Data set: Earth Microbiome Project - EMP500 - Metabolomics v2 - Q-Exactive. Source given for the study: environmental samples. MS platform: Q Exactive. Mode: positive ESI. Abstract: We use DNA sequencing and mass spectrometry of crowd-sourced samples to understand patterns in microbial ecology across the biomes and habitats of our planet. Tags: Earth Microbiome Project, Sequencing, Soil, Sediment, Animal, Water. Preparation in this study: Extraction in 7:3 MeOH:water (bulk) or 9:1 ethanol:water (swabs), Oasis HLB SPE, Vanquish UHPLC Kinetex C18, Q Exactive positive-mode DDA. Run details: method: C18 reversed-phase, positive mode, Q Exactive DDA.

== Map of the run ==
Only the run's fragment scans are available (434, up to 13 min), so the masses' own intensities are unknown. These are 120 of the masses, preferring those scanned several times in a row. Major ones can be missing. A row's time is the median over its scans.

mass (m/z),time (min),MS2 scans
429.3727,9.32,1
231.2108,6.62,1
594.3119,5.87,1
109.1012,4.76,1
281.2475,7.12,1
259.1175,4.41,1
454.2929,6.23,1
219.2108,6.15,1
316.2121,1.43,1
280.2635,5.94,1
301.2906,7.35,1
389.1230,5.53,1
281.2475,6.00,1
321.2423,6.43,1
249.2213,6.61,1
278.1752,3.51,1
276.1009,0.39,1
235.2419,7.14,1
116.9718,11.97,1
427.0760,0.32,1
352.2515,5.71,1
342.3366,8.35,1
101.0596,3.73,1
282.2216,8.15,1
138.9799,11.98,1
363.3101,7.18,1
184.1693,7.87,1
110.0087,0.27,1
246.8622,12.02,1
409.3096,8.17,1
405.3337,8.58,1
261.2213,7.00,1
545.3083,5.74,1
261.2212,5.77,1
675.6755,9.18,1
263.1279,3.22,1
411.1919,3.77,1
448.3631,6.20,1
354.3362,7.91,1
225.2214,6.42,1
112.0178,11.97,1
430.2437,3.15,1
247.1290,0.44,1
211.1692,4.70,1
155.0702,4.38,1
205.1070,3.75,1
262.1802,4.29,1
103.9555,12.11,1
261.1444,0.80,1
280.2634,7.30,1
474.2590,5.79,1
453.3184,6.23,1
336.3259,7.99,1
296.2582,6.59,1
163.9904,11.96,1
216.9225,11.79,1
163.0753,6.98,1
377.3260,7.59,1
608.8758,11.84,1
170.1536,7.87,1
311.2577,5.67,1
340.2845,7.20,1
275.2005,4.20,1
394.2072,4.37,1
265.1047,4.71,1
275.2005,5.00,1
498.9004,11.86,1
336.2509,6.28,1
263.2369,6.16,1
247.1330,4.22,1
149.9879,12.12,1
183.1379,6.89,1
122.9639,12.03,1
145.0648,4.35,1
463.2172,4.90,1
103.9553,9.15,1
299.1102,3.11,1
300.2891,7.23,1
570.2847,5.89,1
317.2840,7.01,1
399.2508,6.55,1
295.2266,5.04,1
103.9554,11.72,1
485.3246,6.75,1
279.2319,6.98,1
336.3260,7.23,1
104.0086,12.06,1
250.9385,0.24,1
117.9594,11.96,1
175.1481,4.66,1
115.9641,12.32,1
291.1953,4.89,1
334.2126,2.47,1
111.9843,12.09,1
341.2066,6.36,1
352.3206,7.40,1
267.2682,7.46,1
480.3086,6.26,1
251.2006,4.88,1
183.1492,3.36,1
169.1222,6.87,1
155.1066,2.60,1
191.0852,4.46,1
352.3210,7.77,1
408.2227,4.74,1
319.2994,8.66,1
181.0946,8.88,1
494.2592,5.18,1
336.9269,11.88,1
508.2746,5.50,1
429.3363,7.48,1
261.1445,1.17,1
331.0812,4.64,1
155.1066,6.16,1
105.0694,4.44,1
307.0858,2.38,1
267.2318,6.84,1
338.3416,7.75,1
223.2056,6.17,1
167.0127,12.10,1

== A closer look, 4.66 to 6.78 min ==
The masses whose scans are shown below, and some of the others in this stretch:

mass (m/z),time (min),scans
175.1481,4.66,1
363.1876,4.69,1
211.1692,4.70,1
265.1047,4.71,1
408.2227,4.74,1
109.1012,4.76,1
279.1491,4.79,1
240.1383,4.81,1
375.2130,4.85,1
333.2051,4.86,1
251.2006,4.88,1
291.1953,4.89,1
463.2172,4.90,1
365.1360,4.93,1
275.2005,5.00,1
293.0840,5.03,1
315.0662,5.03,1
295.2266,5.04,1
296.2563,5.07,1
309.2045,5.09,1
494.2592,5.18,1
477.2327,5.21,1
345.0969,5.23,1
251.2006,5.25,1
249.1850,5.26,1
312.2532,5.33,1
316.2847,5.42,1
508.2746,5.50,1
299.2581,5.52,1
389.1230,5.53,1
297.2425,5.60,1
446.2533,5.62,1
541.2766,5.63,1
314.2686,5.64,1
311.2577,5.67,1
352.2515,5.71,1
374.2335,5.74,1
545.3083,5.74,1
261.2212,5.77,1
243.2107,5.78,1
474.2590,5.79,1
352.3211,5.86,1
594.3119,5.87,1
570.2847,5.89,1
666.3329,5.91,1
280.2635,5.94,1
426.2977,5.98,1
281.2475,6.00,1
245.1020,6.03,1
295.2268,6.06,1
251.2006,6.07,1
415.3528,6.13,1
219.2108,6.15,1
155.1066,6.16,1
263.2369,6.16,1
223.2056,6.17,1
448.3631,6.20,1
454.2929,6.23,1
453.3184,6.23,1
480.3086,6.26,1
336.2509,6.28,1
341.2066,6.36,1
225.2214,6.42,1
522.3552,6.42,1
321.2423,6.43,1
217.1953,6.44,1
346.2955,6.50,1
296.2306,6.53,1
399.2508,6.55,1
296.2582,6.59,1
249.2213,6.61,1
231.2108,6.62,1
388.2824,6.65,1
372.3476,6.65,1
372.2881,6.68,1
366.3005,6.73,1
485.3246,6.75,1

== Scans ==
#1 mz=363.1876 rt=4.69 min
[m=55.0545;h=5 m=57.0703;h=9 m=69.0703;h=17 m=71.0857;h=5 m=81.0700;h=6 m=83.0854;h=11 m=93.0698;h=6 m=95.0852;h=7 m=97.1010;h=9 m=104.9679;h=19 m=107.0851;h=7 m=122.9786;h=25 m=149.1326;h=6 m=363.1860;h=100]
Low-mass fragments fit 149.1326 C11H17+, 107.0851 C8H11+, 97.1010 C7H13+, 95.0852 C7H11+, 93.0698 C7H9+, 83.0854 C6H11+, 81.0700 C6H9+, 71.0857 C5H11+, 69.0703 C5H9+, 57.0703 C4H9+, 55.0545 C4H7+.

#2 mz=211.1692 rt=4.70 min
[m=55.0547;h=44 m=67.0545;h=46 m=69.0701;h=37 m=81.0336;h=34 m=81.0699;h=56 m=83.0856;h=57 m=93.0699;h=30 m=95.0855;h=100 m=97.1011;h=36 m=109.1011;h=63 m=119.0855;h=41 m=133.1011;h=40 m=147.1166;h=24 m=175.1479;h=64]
Likely the lipid FA 13:1;O (C13H24O3, [M+H-H2O]+). (p = 0.73).
Annotated peaks:
  m/z 55.0547 C4H7+
  m/z 67.0545 C5H7+
  m/z 69.0701 C5H9+
  m/z 81.0336 C5H5O+
  m/z 81.0699 C6H9+
  m/z 83.0856 C6H11+
  m/z 93.0699 C7H9+
  m/z 95.0855 C7H11+
  m/z 97.1011 C7H13+
  m/z 109.1011 C8H13+
  m/z 133.1011 C10H13+
  m/z 147.1166 C11H15+
  m/z 175.1479 C13H19+

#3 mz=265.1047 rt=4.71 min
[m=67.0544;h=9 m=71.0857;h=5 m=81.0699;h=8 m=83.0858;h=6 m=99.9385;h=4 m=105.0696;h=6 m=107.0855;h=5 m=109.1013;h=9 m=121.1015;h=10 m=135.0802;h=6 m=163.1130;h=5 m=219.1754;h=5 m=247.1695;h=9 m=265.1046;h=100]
Likely formula C12H18O5 ([M+Na]+, ion C12H18NaO5+). This scan alone may not settle the call. (p = 0.84).
Annotated peaks:
  m/z 67.0544 C5H7+
  m/z 71.0857 C5H11+
  m/z 81.0699 C6H9+
  m/z 83.0858 C6H11+
  m/z 105.0696 C8H9+
  m/z 107.0855 C8H11+
  m/z 109.1013 C8H13+
  m/z 121.1015 C9H13+
  m/z 135.0802 C9H11O+
  m/z 265.1046 C12H18NaO5+ precursor

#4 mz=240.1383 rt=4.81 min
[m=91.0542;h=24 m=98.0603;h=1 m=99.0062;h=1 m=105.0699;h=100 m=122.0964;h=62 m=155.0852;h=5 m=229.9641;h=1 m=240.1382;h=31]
Likely 2-phenyl-N-(2-phenylethyl)acetamide, O=C(Cc1ccccc1)NCCc1ccccc1 (C16H17NO, [M+H]+). (p = 0.72).
Annotated peaks:
  m/z 91.0542 C7H7+ benzyl/tropylium
  m/z 105.0699 C8H9+ (piece *CCc1ccccc1)
  m/z 122.0964 C8H12N+ (piece *NCCc1ccccc1)
  m/z 155.0852 C12H11+
  m/z 240.1382 C16H18NO+ precursor
Candidates for C16H17NO [M+H]+, with the chance of each:
  2-phenyl-N-(2-phenylethyl)acetamide, O=C(Cc1ccccc1)NCCc1ccccc1 (0.72)
  something else (0.28)

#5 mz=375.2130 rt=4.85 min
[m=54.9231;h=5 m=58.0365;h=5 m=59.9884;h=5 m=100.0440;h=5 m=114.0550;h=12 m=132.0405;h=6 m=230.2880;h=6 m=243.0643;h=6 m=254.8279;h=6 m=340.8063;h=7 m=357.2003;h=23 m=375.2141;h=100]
Tentative composition C20H32NaO5+. This scan alone may not settle the call.

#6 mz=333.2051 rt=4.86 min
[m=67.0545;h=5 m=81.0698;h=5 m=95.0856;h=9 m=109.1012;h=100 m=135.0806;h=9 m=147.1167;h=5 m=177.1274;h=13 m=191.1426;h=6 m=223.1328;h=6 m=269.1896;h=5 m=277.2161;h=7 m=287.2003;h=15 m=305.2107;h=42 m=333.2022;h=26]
Tentative composition C20H29O4+. (p = 0.52).
Annotated peaks:
  m/z 67.0545 C5H7+
  m/z 81.0698 C6H9+
  m/z 95.0856 C7H11+
  m/z 109.1012 C8H13+
  m/z 135.0806 C9H11O+
  m/z 147.1167 C11H15+
  m/z 177.1274 C12H17O+
  m/z 191.1426 C13H19O+
  m/z 223.1328 C13H19O3+
  m/z 269.1896 C19H25O+
  m/z 277.2161 C18H29O2+
  m/z 287.2003 C19H27O2+
  m/z 305.2107 C19H29O3+
  m/z 333.2022 C20H29O4+ precursor

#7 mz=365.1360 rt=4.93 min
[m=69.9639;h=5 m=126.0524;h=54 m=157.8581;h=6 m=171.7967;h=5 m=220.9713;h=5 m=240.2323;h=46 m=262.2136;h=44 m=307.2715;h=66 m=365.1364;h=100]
Ion formula C20H22NaO5+; adduct and structure open. This ion alone may not settle the call.

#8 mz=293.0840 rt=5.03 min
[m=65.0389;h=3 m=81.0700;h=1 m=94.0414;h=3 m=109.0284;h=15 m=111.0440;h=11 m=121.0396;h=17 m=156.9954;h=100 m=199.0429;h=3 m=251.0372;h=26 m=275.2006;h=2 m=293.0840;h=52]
Best structure, with high confidence: 4-((4-Isopropoxyphenyl)sulfonyl)phenol, CC(C)Oc1ccc(S(=O)(=O)c2ccc(O)cc2)cc1 (C15H16O4S, [M+H]+). (p = 0.91).
Annotated peaks:
  m/z 109.0284 C6H5O2+
  m/z 111.0440 C6H7O2+
  m/z 156.9954 C6H5O3S+ (piece *S(=O)(=O)c1ccc(O)cc1)
  m/z 251.0372 C12H11O4S+
  m/z 293.0840 C15H17O4S+ precursor
Candidates for C15H16O4S [M+H]+, with the chance of each:
  4-((4-Isopropoxyphenyl)sulfonyl)phenol, CC(C)Oc1ccc(S(=O)(=O)c2ccc(O)cc2)cc1 (0.91)
  something else (0.09)

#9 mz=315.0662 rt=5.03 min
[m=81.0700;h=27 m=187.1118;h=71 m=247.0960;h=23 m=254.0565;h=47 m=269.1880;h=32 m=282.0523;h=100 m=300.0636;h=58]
Elutes with scan 8, and together they fit one molecule, C15H16O4S, as [M+H]+ there and [M+Na]+ here. So this ion is probably C15H16NaO4S+.

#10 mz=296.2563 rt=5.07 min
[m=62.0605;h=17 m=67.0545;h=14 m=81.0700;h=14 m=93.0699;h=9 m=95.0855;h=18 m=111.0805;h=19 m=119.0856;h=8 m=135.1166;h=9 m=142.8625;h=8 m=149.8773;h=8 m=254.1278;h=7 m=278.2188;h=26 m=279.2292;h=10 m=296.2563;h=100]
Mass differences fit NH3 to 279.2292. Low-mass fragments fit 135.1166 C10H15+, 95.0855 C7H11+, 93.0699 C7H9+, 81.0700 C6H9+, 67.0545 C5H7+, 62.0605 C2H8NO+.

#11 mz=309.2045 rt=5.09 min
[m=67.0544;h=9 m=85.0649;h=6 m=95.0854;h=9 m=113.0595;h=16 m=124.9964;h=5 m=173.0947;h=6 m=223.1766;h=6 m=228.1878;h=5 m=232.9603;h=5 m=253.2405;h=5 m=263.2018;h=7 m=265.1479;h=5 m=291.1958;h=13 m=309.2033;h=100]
Low-mass fragments fit 113.0595 C6H9O2+, 95.0854 C7H11+, 85.0649 C5H9O+, 67.0544 C5H7+.

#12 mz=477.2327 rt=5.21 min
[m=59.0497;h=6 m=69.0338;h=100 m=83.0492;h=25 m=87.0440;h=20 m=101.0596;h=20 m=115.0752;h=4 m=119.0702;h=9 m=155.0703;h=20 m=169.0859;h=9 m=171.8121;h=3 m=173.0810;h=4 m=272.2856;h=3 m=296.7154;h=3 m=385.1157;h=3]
Likely formula C22H36O11 ([M+H]+, ion C22H37O11+). (p = 0.89). Class: Carboxylic acids and derivatives.
Annotated peaks:
  m/z 59.0497 C3H7O+
  m/z 69.0338 C4H5O+
  m/z 83.0492 C5H7O+
  m/z 87.0440 C4H7O2+
  m/z 101.0596 C5H9O2+
  m/z 119.0702 C5H11O3+
  m/z 155.0703 C8H11O3+
  m/z 169.0859 C9H13O3+

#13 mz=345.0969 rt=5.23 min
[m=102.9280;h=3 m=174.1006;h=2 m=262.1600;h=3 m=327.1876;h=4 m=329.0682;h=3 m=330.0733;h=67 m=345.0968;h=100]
Likely formula C18H16O7 ([M+H]+, ion C18H17O7+). (p = 0.88).
Annotated peaks:
  m/z 330.0733 C17H14O7+•
  m/z 345.0968 C18H17O7+ precursor
Candidates for C18H16O7 [M+H]+, with the chance of each:
  Cirsilineol, COc1cc(-c2cc(=O)c3c(O)c(OC)c(OC)cc3o2)ccc1O (0.28)
  Pachypodol, COc1cc(O)c2c(=O)c(OC)c(-c3ccc(O)c(OC)c3)oc2c1 (0.06)
  Eupatorin, COc1ccc(-c2cc(=O)c3c(O)c(OC)c(OC)cc3o2)cc1O (0.05)
  Eupatilin, COc1ccc(-c2cc(=O)c3c(O)c(OC)c(O)cc3o2)cc1OC (0.05)
  Ayanin, COc1cc(O)c2c(=O)c(OC)c(-c3ccc(OC)c(O)c3)oc2c1 (0.04)
  something else (0.52)

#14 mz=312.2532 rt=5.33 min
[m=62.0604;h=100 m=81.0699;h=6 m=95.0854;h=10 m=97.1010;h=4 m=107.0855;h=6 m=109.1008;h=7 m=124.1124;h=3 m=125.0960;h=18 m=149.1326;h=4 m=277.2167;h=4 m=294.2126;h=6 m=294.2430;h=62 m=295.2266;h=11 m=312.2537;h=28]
Tentatively the lipid NAE 16:2;O (C18H33NO3, [M+H]+). (p = 0.83).
Annotated peaks:
  m/z 62.0604 C2H8NO+
  m/z 81.0699 C6H9+
  m/z 95.0854 C7H11+
  m/z 107.0855 C8H11+
  m/z 109.1008 C8H13+
  m/z 125.0960 C8H13O+
  m/z 294.2430 C18H32NO2+
  m/z 295.2266 C18H31O3+
  m/z 312.2537 C18H34NO3+ precursor

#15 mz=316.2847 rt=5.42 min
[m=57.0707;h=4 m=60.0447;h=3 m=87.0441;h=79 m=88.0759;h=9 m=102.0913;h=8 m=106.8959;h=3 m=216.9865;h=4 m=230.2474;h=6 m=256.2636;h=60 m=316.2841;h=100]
Tentatively 2-[dodecyl(2-hydroxyethyl)amino]ethyl acetate, CCCCCCCCCCCCN(CCO)CCOC(C)=O or a related isomer (C18H37NO3, [M+H]+). (p = 0.51).
Annotated peaks:
  m/z 57.0707 C4H9+
  m/z 60.0447 C2H6NO+
  m/z 87.0441 C4H7O2+
  m/z 88.0759 C4H10NO+
  m/z 102.0913 C5H12NO+
  m/z 230.2474 C14H32NO+
  m/z 256.2636 C16H34NO+
  m/z 316.2841 C18H38NO3+ precursor
Candidates for C18H37NO3 [M+H]+, with the chance of each:
  2-[dodecyl(2-hydroxyethyl)amino]ethyl acetate, CCCCCCCCCCCCN(CCO)CCOC(C)=O (0.35)
  something else (0.65)

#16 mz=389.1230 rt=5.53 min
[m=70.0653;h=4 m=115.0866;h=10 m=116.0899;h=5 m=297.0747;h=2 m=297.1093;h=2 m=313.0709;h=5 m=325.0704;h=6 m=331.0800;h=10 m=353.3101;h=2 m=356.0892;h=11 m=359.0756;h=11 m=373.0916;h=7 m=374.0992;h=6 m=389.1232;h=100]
Low-mass fragments fit 115.0866 C5H11N2O+, 70.0653 C4H8N+. Commonly read as 70.0653 (proline immonium), though other structures fit.

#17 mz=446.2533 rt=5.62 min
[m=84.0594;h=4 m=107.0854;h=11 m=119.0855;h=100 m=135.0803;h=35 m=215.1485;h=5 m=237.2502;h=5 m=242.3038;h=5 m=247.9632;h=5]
Likely formula C25H32O6 ([M+NH4]+, ion C25H36NO6+). (p = 0.88).
Annotated peaks:
  m/z 107.0854 C8H11+
  m/z 119.0855 C9H11+
  m/z 135.0803 C9H11O+
Candidates for C25H32O6 [M+NH4]+, with the chance of each:
  Cc1ccc(C2OC(C(O)CO)C3OC(c4ccc(C)c(C)c4)OC(C)C3O2)cc1C (0.13)
  Cc1ccc(C2OC3COC(c4ccc(C(C)C)cc4)OC3C(C(O)CO)O2)cc1C (0.09)
  Cc1ccc(C2OCC3OC(c4ccc(C(C)C)cc4)OC(C(O)CO)C3O2)cc1C (0.05)
  something else (0.73)

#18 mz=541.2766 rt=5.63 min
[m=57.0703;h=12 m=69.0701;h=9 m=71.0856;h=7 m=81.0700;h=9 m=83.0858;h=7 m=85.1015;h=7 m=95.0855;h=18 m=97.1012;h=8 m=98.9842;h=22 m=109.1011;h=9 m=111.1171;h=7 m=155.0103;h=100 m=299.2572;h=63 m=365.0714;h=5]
Tentatively the lipid LPI 15:0 (C24H47O12P, [M+H-H2O]+). (p = 0.68).
Annotated peaks:
  m/z 57.0703 C4H9+
  m/z 69.0701 C5H9+
  m/z 71.0856 C5H11+
  m/z 81.0700 C6H9+
  m/z 83.0858 C6H11+
  m/z 85.1015 C6H13+
  m/z 95.0855 C7H11+
  m/z 97.1012 C7H13+
  m/z 98.9842 H4O4P+
  m/z 109.1011 C8H13+
  m/z 111.1171 C8H15+
  m/z 155.0103 C3H8O5P+
  m/z 299.2572 C18H35O3+

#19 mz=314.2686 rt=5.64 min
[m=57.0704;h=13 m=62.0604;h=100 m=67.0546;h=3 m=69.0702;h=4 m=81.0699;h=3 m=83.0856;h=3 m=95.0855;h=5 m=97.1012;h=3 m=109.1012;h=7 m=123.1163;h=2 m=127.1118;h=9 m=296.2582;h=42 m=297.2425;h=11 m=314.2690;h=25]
Likely formula C18H35NO3 ([M+H]+, ion C18H36NO3+). (p = 0.92). Class: Organonitrogen compounds.
Annotated peaks:
  m/z 57.0704 C4H9+
  m/z 62.0604 C2H8NO+
  m/z 95.0855 C7H11+
  m/z 109.1012 C8H13+
  m/z 127.1118 C8H15O+
  m/z 296.2582 C18H34NO2+
  m/z 297.2425 C18H33O3+
  m/z 314.2690 C18H36NO3+ precursor

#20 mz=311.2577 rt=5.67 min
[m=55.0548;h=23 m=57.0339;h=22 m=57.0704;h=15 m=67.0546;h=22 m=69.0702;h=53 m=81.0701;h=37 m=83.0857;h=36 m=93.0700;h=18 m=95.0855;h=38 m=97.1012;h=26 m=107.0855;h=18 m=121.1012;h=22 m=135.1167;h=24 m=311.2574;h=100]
Likely formula C19H36O4 ([M+H-H2O]+, ion C19H35O3+). (p = 0.89). Class: Glycerolipids.
Annotated peaks:
  m/z 55.0548 C4H7+
  m/z 57.0339 C3H5O+
  m/z 57.0704 C4H9+
  m/z 67.0546 C5H7+
  m/z 69.0702 C5H9+
  m/z 81.0701 C6H9+
  m/z 83.0857 C6H11+
  m/z 93.0700 C7H9+
  m/z 95.0855 C7H11+
  m/z 97.1012 C7H13+
  m/z 107.0855 C8H11+
  m/z 121.1012 C9H13+
  m/z 135.1167 C10H15+
  m/z 311.2574 C19H35O3+ precursor

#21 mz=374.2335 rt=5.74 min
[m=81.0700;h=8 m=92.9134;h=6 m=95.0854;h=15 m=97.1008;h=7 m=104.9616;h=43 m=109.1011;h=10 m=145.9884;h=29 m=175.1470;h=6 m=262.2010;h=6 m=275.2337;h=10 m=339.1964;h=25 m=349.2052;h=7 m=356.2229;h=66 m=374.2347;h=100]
Tentative composition C17H37NNaO4S+. (p = 0.66).
Annotated peaks:
  m/z 81.0700 C6H9+
  m/z 95.0854 C7H11+
  m/z 97.1008 C7H13+
  m/z 104.9616 H2NaO3S+
  m/z 109.1011 C8H13+
  m/z 145.9884 C2H5NNaO3S+
  m/z 262.2010 C13H28NO4+
  m/z 356.2229 C17H35NNaO3S+
  m/z 374.2347 C17H37NNaO4S+ precursor

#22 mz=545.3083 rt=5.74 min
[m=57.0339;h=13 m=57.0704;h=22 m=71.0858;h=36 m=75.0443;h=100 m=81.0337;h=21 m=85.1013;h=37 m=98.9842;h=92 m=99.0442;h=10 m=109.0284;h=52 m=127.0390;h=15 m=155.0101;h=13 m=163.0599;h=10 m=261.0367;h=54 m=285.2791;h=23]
Tentatively the lipid LPI O-15:0 (C24H49O11P, [M+H]+). (p = 0.80).
Annotated peaks:
  m/z 57.0339 C3H5O+
  m/z 57.0704 C4H9+
  m/z 71.0858 C5H11+
  m/z 75.0443 C3H7O2+
  m/z 81.0337 C5H5O+
  m/z 85.1013 C6H13+
  m/z 98.9842 H4O4P+
  m/z 99.0442 C5H7O2+
  m/z 109.0284 C6H5O2+
  m/z 127.0390 C6H7O3+
  m/z 155.0101 C3H8O5P+
  m/z 163.0599 C6H11O5+
  m/z 261.0367 C6H14O9P+
  m/z 285.2791 C18H37O2+

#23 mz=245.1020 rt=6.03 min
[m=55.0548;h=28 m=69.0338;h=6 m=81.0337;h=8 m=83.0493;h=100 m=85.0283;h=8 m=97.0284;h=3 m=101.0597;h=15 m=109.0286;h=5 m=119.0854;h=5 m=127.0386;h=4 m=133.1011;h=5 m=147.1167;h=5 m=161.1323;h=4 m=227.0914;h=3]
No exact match. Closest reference: 2-methyl-3-[(2S,3R,4S,5S,6R)-3,4,5-trihydroxy-6-(hydroxymethyl)oxan-2-yl]oxypyran-4-one, Cc1occc(=O)c1OC1OC(CO)C(O)C(O)C1O ([M+H]+ 289.0918), shifted by -43.9898 (-CO2). So [M+H]+ of C11H16O6. The scaffold is a hypothesis.
Annotated peaks:
  m/z 69.0338 C4H5O+
  m/z 81.0337 C5H5O+
  m/z 83.0493 C5H7O+
  m/z 85.0283 C4H5O2+
  m/z 97.0284 C5H5O2+
  m/z 101.0597 C5H9O2+
  m/z 109.0286 C6H5O2+
  m/z 127.0386 C6H7O3+

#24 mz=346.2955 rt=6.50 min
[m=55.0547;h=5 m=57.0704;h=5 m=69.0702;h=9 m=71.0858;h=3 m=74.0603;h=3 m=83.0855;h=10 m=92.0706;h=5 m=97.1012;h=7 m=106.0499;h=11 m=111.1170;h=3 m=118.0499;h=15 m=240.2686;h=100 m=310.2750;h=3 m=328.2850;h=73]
Likely formula C19H39NO4 ([M+H]+, ion C19H40NO4+). (p = 0.98).
Annotated peaks:
  m/z 55.0547 C4H7+
  m/z 57.0704 C4H9+
  m/z 69.0702 C5H9+
  m/z 83.0855 C6H11+
  m/z 92.0706 C3H10NO2+
  m/z 97.1012 C7H13+
  m/z 106.0499 C3H8NO3+
  m/z 118.0499 C4H8NO3+
  m/z 240.2686 C16H34N+
  m/z 328.2850 C19H38NO3+

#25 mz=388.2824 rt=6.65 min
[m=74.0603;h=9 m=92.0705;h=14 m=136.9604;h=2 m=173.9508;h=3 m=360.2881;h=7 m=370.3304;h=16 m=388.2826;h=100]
Ion formula C22H39NNaO3+; adduct and structure open. This ion alone may not settle the call. (p = 0.97).
Annotated peaks:
  m/z 74.0603 C3H8NO+
  m/z 92.0705 C3H10NO2+
  m/z 360.2881 C21H39NNaO2+
  m/z 388.2826 C22H39NNaO3+ precursor

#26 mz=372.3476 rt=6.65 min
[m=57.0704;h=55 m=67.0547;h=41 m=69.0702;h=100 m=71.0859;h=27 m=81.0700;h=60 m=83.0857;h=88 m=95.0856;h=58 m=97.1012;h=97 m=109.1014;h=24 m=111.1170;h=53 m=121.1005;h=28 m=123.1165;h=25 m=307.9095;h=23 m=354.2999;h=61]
Ion formula C22H46NO3+; adduct and structure open. (p = 1.00).
Annotated peaks:
  m/z 57.0704 C4H9+
  m/z 67.0547 C5H7+
  m/z 69.0702 C5H9+
  m/z 71.0859 C5H11+
  m/z 81.0700 C6H9+
  m/z 83.0857 C6H11+
  m/z 95.0856 C7H11+
  m/z 97.1012 C7H13+
  m/z 109.1014 C8H13+
  m/z 111.1170 C8H15+
  m/z 121.1005 C9H13+
  m/z 123.1165 C9H15+

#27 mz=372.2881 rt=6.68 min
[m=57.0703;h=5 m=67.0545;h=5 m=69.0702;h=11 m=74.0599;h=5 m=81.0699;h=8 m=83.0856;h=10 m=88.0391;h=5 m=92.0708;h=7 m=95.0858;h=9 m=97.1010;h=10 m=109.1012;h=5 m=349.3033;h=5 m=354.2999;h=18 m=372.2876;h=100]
Low-mass fragments fit 109.1012 C8H13+, 97.1010 C7H13+, 95.0858 C7H11+, 92.0708 C3H10NO2+, 88.0391 C3H6NO2+, 83.0856 C6H11+, 81.0699 C6H9+, 74.0599 C3H8NO+, 69.0702 C5H9+, 67.0545 C5H7+, 57.0703 C4H9+.

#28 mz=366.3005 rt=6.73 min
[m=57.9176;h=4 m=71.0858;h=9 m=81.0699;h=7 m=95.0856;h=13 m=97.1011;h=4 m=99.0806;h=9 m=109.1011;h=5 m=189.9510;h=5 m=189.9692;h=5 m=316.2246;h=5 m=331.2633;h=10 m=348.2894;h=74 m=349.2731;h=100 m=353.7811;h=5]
Ion formula C22H40NO3+; adduct and structure open. (p = 1.00).
Annotated peaks:
  m/z 71.0858 C5H11+
  m/z 81.0699 C6H9+
  m/z 95.0856 C7H11+
  m/z 97.1011 C7H13+
  m/z 99.0806 C6H11O+
  m/z 109.1011 C8H13+
  m/z 331.2633 C22H35O2+
  m/z 348.2894 C22H38NO2+
  m/z 349.2731 C22H37O3+

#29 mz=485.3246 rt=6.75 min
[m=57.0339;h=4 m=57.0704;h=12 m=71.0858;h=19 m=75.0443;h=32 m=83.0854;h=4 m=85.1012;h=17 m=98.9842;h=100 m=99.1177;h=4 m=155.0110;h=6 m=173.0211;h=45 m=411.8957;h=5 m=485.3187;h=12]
Lipid LPG O-17:0 (C23H49O8P, [M+H]+); chains and positions are not fixed. (p = 0.95).
Annotated peaks:
  m/z 57.0339 C3H5O+
  m/z 57.0704 C4H9+
  m/z 71.0858 C5H11+
  m/z 75.0443 C3H7O2+
  m/z 85.1012 C6H13+
  m/z 98.9842 H4O4P+
  m/z 155.0110 C3H8O5P+
  m/z 173.0211 C3H10O6P+
  m/z 485.3187 C23H50O8P+ precursor

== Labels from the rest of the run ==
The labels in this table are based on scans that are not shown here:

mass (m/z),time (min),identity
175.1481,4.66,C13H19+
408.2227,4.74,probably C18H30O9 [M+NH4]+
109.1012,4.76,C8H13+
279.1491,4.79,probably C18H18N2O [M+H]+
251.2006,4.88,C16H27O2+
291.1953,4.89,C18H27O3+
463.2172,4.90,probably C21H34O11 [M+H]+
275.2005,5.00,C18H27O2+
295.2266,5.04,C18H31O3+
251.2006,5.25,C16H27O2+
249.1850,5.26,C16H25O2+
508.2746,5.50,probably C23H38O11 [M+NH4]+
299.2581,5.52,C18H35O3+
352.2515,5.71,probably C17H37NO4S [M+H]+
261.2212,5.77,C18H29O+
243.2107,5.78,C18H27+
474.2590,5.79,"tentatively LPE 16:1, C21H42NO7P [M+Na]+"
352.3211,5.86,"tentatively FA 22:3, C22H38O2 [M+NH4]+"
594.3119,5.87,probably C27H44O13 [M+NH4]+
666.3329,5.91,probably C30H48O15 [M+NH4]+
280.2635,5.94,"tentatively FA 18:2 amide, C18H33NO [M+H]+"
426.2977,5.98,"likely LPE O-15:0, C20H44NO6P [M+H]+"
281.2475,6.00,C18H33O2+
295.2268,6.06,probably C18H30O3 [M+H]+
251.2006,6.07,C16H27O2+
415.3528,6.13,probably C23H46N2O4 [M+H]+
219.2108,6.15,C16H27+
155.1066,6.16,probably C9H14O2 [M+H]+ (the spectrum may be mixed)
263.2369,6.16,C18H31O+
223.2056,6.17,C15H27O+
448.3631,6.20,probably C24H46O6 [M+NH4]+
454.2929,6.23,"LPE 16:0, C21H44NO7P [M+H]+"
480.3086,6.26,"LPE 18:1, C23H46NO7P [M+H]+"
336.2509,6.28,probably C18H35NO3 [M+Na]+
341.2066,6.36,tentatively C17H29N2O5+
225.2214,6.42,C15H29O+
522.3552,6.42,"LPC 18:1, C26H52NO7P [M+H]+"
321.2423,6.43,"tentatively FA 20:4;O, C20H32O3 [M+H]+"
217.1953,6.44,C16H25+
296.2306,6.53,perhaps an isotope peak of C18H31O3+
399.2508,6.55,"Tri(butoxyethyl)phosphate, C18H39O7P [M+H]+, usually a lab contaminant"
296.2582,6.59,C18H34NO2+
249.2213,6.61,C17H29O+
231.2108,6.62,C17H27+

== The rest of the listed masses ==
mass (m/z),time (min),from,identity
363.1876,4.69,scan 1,unlabelled
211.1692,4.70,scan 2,"likely FA 13:1;O, C13H24O3 [M+H-H2O]+"
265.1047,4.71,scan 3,probably C12H18O5 [M+Na]+
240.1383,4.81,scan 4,"likely 2-phenyl-N-(2-phenylethyl)acetamide, C16H17NO [M+H]+"
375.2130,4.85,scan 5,tentatively C20H32NaO5+
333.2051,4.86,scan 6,tentatively C20H29O4+
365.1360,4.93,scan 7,probably C20H22NaO5+
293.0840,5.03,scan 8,"4-((4-Isopropoxyphenyl)sulfonyl)phenol, C15H16O4S [M+H]+, usually a lab contaminant"
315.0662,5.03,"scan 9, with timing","probably [M+Na]+ of the molecule that gives 293.0840 (4-((4-Isopropoxyphenyl)sulfonyl)phenol), usually a lab contaminant"
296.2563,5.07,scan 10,unlabelled
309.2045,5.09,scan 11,unlabelled
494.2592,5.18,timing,probably [M+NH4]+ of the molecule that gives 477.2327 (C22H36O11)
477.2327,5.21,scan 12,probably C22H36O11 [M+H]+
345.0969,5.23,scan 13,probably C18H16O7 [M+H]+
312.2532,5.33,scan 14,"tentatively NAE 16:2;O, C18H33NO3 [M+H]+"
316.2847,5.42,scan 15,"tentatively 2-[dodecyl(2-hydroxyethyl)amino]ethyl acetate or an isomer, C18H37NO3 [M+H]+, usually a lab contaminant"
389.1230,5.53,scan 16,unlabelled
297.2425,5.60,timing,probably [M+H-NH3]+ of the molecule that gives 314.2686 (C18H35NO3)
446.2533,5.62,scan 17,probably C25H32O6 [M+NH4]+
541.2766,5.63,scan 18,"tentatively LPI 15:0, C24H47O12P [M+H-H2O]+"
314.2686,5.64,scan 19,probably C18H35NO3 [M+H]+
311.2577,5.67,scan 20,probably C19H36O4 [M+H-H2O]+
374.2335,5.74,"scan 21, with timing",probably [M+Na]+ of the molecule that gives 352.2515 (C17H37NO4S)
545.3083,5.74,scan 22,"tentatively LPI O-15:0, C24H49O11P [M+H]+"
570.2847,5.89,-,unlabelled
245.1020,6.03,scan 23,probably C11H16O6 [M+H]+
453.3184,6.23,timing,probably [M+Na]+ of the molecule that gives 448.3631 (C24H46O6)
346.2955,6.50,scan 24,probably C19H39NO4 [M+H]+
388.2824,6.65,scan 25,probably C22H39NNaO3+
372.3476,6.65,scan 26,C22H46NO3+
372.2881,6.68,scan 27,unlabelled
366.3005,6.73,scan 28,C22H40NO3+
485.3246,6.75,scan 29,"LPG O-17:0, C23H49O8P [M+H]+"

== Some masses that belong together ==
- At 5.03 min, 2 masses probably come from one molecule, 4-((4-Isopropoxyphenyl)sulfonyl)phenol (C15H16O4S), usually a lab contaminant: 293.0840 [M+H]+ and 315.0662 [M+Na]+.
- At 5.21 min, 2 masses probably come from one molecule, C22H36O11: 477.2327 [M+H]+ and 494.2592 [M+NH4]+.
- At 5.64 min, 2 masses probably come from one molecule, C18H35NO3: 314.2686 [M+H]+ and 297.2425 [M+H-NH3]+.
- At 5.71 min, 2 masses probably come from one molecule, C17H37NO4S: 352.2515 [M+H]+ and 374.2335 [M+Na]+.
- At 6.20 min, 2 masses probably come from one molecule, C24H46O6: 448.3631 [M+NH4]+ and 453.3184 [M+Na]+.